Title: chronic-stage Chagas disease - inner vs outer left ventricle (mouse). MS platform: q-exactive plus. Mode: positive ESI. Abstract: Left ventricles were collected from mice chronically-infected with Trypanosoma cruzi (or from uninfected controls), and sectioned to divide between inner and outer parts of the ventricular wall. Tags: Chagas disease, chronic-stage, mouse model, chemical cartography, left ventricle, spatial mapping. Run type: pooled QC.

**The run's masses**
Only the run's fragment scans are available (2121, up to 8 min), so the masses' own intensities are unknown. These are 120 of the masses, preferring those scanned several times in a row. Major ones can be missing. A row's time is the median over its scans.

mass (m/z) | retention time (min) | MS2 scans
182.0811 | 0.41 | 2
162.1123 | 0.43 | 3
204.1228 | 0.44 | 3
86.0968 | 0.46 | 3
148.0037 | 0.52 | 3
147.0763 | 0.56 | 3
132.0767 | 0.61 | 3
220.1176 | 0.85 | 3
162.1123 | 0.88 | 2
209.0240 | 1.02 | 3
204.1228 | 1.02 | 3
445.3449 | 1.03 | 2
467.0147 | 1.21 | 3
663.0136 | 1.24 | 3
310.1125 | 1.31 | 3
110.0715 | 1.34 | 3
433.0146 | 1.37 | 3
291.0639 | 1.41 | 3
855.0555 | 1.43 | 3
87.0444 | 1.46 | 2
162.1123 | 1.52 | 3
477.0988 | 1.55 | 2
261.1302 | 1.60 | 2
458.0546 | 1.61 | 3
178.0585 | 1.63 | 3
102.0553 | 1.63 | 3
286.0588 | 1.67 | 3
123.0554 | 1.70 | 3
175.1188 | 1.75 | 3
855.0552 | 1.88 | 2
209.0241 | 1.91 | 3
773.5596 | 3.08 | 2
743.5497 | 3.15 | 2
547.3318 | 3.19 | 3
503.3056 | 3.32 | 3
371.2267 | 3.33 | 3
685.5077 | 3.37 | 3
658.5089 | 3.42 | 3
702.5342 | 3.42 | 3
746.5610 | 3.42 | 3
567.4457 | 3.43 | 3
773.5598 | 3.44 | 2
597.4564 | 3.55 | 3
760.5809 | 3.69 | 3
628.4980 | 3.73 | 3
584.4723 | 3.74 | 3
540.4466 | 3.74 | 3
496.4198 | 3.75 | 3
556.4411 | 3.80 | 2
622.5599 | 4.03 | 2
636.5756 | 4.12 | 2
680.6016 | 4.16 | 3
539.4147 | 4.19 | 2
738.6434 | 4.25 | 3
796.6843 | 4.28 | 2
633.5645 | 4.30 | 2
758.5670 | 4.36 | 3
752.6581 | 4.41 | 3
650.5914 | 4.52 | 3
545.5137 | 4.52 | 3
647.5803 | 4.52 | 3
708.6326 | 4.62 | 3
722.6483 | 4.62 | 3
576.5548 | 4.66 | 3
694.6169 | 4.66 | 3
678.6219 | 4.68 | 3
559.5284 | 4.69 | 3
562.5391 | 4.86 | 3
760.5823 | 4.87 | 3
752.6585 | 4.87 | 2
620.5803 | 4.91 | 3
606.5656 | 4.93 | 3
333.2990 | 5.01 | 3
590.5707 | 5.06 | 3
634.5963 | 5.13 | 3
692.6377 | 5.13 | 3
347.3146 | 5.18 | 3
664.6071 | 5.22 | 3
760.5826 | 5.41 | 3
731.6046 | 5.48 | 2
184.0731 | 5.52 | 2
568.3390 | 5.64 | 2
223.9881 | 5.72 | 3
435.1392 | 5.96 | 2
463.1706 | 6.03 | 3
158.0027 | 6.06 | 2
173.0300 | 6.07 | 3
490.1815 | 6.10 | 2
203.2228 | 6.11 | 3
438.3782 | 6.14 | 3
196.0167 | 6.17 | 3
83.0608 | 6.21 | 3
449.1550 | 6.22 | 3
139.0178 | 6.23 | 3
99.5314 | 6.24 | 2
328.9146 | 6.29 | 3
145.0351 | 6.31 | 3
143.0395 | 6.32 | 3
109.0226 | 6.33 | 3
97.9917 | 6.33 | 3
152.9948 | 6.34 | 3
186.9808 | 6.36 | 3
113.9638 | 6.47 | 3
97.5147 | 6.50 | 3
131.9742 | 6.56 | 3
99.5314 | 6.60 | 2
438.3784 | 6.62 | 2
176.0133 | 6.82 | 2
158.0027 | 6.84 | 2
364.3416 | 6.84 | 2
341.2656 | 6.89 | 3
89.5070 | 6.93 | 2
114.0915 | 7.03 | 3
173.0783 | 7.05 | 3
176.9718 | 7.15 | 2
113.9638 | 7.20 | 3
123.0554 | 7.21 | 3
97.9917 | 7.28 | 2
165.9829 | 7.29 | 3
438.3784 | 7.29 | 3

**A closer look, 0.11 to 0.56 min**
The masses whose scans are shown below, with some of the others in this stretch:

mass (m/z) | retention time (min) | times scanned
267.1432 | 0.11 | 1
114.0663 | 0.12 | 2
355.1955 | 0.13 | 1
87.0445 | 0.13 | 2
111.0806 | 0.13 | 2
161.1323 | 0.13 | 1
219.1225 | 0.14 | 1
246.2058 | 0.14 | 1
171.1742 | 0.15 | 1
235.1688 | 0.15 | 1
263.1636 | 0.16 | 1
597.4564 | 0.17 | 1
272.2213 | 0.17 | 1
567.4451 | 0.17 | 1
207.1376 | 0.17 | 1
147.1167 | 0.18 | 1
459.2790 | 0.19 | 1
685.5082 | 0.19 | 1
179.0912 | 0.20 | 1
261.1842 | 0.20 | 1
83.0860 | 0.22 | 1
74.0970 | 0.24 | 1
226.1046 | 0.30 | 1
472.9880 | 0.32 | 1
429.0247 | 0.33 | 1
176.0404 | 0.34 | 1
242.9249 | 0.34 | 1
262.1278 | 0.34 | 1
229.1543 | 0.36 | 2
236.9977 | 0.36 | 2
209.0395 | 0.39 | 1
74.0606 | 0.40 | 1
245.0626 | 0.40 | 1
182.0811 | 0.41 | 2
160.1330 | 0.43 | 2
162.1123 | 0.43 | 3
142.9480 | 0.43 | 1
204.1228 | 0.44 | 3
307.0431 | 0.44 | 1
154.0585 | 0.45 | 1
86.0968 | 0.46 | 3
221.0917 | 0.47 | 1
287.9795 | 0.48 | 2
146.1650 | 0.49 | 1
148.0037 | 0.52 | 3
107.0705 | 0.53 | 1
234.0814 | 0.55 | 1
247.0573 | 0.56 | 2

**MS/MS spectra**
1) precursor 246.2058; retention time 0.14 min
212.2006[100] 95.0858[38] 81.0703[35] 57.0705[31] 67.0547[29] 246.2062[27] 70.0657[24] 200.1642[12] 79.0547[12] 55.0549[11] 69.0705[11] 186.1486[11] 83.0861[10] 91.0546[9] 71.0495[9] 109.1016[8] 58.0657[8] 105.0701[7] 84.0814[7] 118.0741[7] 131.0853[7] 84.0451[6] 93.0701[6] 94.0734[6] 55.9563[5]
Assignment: Losses from the precursor: C2H6O to 200.1642. Assigned ions: 95.0858 C7H11+, 81.0703 C6H9+. Composition C13H28NO3+; not identified further. (p = 0.99)

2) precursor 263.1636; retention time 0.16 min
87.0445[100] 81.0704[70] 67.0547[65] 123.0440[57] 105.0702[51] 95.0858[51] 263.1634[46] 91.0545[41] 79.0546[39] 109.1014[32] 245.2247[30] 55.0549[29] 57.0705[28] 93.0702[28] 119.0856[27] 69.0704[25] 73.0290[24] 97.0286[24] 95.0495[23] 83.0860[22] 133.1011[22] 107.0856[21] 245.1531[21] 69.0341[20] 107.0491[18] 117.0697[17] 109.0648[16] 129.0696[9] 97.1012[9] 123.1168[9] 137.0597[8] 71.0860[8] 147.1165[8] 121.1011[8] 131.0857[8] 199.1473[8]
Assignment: Assigned ions: 123.0440 C7H7O2+, 105.0702 C8H9+, 95.0858 C7H11+, 87.0445 C4H7O2+, 81.0704 C6H9+, 67.0547 C5H7+. Composition C16H23O3+; not identified further. (p = 1.00)

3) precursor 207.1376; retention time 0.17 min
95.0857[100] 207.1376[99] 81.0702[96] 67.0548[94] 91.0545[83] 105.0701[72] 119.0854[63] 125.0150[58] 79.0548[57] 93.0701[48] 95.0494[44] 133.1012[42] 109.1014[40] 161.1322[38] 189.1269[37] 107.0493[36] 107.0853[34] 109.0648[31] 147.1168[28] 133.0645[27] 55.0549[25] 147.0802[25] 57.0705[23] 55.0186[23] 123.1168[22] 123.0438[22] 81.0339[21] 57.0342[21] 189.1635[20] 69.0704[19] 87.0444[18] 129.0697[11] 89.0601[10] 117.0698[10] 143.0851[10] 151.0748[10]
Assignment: Fragments: 95.0857 C7H11+, 81.0702 C6H9+. Composition C13H19O2+; not identified further. (p = 1.00)

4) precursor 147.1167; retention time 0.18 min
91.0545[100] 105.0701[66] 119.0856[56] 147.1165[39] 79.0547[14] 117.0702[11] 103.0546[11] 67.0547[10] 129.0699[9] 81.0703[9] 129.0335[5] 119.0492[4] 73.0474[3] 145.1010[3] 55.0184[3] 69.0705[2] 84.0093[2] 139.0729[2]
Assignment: Assigned ions: 119.0856 C9H11+, 105.0701 C8H9+, 91.0545 C7H7+. Composition C11H15+; not identified further. (p = 1.00)

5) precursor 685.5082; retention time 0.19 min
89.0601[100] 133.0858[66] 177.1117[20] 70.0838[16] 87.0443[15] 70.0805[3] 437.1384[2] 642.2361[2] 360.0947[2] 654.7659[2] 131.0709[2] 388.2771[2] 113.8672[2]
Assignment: Tentative formulas, best first: C35H73O12+, score 0.58. Top candidate: [M+H]+ of C35H72O12. Assuming C35H73O12+: fragment formulas: 89.0601 C4H9O2+, 87.0443 C4H7O2+. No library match.

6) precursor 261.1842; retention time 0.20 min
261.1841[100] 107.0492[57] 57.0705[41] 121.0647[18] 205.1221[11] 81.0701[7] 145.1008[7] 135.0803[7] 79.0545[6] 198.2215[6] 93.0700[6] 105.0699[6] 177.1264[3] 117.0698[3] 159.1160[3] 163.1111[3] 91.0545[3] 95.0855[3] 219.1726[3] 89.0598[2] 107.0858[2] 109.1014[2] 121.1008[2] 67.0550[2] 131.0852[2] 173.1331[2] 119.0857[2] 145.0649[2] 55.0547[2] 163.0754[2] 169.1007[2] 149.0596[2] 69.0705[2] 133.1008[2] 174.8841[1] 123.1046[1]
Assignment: Assigned ions: 107.0492 C7H7O+, 57.0705 C4H9+. Composition C17H25O2+; not identified further. (p = 1.00)

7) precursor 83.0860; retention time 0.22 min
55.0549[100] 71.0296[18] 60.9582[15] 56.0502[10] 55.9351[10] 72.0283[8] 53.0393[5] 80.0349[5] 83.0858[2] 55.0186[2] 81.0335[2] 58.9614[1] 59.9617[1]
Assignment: Assigned ions: 55.0549 C4H7+, 53.0393 C4H5+. Composition C6H11+; not identified further. (p = 1.00).
Possible structures for C6H12O [M+H-H2O]+ (probability):
- 3-Hexen-1-ol, CCC=CCCO 0.37
- 1-hexen-3-ol, C=CC(O)CCC 0.08
- Cyclohexanol, OC1CCCCC1 0.06
- other 0.49

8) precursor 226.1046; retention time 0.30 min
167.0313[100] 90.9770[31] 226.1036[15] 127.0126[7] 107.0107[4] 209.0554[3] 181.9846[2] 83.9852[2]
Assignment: Losses from the precursor: C3H9N to 167.0313. Best ion formula, uncertain: C9H17NNaO4+. (p = 0.76)

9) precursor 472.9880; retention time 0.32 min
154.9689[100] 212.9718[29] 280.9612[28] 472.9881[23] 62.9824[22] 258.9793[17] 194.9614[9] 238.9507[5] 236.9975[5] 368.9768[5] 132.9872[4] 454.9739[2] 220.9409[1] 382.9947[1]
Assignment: Reads as inorganic or metal-containing ion. (p = 0.80)

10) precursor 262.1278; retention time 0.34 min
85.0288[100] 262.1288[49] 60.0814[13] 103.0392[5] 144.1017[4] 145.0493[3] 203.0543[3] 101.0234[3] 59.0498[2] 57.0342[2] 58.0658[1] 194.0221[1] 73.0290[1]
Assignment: CAR 4:1;O2, C11H19NO6, [M+H]+ (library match).

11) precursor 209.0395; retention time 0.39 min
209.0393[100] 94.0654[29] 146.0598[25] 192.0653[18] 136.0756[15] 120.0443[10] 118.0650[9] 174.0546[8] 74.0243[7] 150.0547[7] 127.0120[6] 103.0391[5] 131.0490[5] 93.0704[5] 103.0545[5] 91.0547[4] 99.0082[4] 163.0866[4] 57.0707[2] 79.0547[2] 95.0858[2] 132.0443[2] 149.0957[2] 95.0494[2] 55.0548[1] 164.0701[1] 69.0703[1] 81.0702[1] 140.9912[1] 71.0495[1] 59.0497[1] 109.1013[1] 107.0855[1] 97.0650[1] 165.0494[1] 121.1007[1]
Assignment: Fragments with one fitting formula: 118.0650 C8H8N+, 103.0545 C8H7+, 94.0654 C6H8N+, 93.0704 C7H9+, 74.0243 C2H4NO2+. No confident formula. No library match.

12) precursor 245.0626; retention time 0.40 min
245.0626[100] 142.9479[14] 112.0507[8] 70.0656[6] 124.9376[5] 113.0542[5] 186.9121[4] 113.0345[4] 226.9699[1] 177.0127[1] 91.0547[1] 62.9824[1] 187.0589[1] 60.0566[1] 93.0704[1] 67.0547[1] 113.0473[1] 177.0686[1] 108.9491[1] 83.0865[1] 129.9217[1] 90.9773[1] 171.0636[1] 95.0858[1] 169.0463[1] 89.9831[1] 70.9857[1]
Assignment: Fragments with one fitting formula: 113.0345 C4H5N2O2+, 93.0704 C7H9+, 91.0547 C7H7+, 67.0547 C5H7+. No confident formula. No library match.

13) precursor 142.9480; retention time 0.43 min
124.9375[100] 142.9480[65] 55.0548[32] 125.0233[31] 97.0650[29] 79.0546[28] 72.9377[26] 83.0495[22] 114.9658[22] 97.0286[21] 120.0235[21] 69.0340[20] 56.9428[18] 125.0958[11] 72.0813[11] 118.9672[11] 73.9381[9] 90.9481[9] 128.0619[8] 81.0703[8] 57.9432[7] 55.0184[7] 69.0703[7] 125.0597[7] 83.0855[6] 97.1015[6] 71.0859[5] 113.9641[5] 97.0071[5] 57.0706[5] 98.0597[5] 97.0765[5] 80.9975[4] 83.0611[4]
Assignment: Losses from the precursor: H2O to 124.9375. No confident formula. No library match.

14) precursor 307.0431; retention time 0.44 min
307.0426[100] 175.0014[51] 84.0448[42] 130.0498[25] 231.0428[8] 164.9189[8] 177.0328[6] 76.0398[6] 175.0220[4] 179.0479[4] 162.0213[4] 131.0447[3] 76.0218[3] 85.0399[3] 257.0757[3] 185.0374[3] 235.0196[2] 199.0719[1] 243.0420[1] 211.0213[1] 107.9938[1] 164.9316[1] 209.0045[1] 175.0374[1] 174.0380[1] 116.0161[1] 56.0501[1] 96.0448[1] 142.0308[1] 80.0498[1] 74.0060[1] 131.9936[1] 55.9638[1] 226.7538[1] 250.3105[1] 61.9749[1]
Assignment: Losses from the precursor: C5H8O4 to 175.0014. Fragments with one fitting formula: 130.0498 C5H8NO3+, 85.0399 C3H5N2O+, 84.0448 C4H6NO+, 76.0398 C2H6NO2+. Tentative formulas, best first: C8H12N4O7P+, score 0.39. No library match.

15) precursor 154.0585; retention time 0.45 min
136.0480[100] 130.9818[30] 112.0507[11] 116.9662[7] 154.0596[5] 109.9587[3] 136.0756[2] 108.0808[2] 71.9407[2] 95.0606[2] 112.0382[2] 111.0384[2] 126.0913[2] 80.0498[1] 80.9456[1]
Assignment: Fragment formulas: 136.0480 C4H7N3NaO+, 112.0507 C4H6N3O+. Composition C4H9N3NaO2+; not identified further. (p = 0.94). Class: Carboxylic acids and derivatives.
Possible structures for C4H9N3O2 [M+Na]+ (probability):
- Creatine, CN(CC(=O)O)C(=N)N 0.20
- 2-carbamimidamidopropanoic acid, CC(NC(=N)N)C(=O)O 0.07
- other 0.73

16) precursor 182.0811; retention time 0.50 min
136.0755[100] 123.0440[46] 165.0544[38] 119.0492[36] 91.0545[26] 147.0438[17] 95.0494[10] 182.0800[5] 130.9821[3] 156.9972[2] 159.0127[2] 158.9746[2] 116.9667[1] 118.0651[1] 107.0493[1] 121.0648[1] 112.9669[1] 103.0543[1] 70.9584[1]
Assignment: Losses: H3N (ammonia) to 165.0544, CH2O2 (formic acid (or H2O + CO)) to 136.0755. Marker ions: 136.0755 tyrosine immonium. C9H11NO3, seen as [M+H]+. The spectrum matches Tyrosine, OC(=O)C(N)Cc1ccc(O)cc1 (MSI level 2).

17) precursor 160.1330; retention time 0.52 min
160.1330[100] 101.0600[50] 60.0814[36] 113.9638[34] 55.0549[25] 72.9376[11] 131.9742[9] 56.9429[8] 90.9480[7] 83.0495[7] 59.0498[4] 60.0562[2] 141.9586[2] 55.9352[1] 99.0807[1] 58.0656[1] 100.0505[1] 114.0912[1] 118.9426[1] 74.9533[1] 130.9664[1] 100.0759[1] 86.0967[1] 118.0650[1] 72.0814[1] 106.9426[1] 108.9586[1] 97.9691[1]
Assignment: Assigned ions: 101.0600 C5H9O2+, 83.0495 C5H7O+, 60.0814 C3H10N+, 55.0549 C4H7+. Composition C8H18NO2+; not identified further. (p = 1.00)

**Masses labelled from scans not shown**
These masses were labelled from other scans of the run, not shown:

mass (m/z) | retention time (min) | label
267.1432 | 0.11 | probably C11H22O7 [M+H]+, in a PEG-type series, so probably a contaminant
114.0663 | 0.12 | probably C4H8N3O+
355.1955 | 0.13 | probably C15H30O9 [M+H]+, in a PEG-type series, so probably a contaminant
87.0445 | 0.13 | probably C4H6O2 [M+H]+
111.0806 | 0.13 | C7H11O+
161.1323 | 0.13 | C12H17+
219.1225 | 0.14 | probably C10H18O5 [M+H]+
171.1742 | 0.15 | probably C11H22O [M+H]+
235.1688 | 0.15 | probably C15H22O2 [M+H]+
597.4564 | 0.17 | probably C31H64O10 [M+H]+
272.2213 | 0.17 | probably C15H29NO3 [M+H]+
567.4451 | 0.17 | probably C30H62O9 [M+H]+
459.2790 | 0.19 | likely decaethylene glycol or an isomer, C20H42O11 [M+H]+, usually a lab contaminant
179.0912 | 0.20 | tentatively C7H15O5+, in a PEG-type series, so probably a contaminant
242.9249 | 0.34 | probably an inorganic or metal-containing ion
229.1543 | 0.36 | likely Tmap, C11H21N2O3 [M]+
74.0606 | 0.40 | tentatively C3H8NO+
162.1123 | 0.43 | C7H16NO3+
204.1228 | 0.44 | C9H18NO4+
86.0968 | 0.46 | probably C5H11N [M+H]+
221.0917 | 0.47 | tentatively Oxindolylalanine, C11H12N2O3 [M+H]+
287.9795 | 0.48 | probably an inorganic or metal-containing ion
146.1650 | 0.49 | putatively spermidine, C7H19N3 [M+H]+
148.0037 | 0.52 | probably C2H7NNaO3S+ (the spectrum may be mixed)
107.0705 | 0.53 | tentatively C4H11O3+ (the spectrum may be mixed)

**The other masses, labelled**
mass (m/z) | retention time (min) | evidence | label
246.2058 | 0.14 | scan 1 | C13H28NO3+
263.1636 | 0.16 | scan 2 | C16H23O3+
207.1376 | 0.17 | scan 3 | C13H19O2+
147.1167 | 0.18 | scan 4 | C11H15+
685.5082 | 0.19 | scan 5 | not assigned
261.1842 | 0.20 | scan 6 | C17H25O2+
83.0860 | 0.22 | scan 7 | C6H11+
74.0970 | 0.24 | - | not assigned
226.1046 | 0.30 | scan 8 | tentatively C9H17NNaO4+
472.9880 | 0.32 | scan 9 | probably an inorganic or metal-containing ion
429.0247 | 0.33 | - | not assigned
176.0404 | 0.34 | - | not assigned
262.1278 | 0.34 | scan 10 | putatively CAR 4:1;O2, C11H19NO6 [M+H]+
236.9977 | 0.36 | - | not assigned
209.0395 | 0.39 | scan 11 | not assigned
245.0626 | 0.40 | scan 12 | not assigned
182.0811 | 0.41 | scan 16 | putatively Tyrosine, C9H11NO3 [M+H]+
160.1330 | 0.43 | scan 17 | C8H18NO2+
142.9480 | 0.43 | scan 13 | not assigned
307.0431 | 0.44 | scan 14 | not assigned
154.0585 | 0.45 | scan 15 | C4H9N3NaO2+
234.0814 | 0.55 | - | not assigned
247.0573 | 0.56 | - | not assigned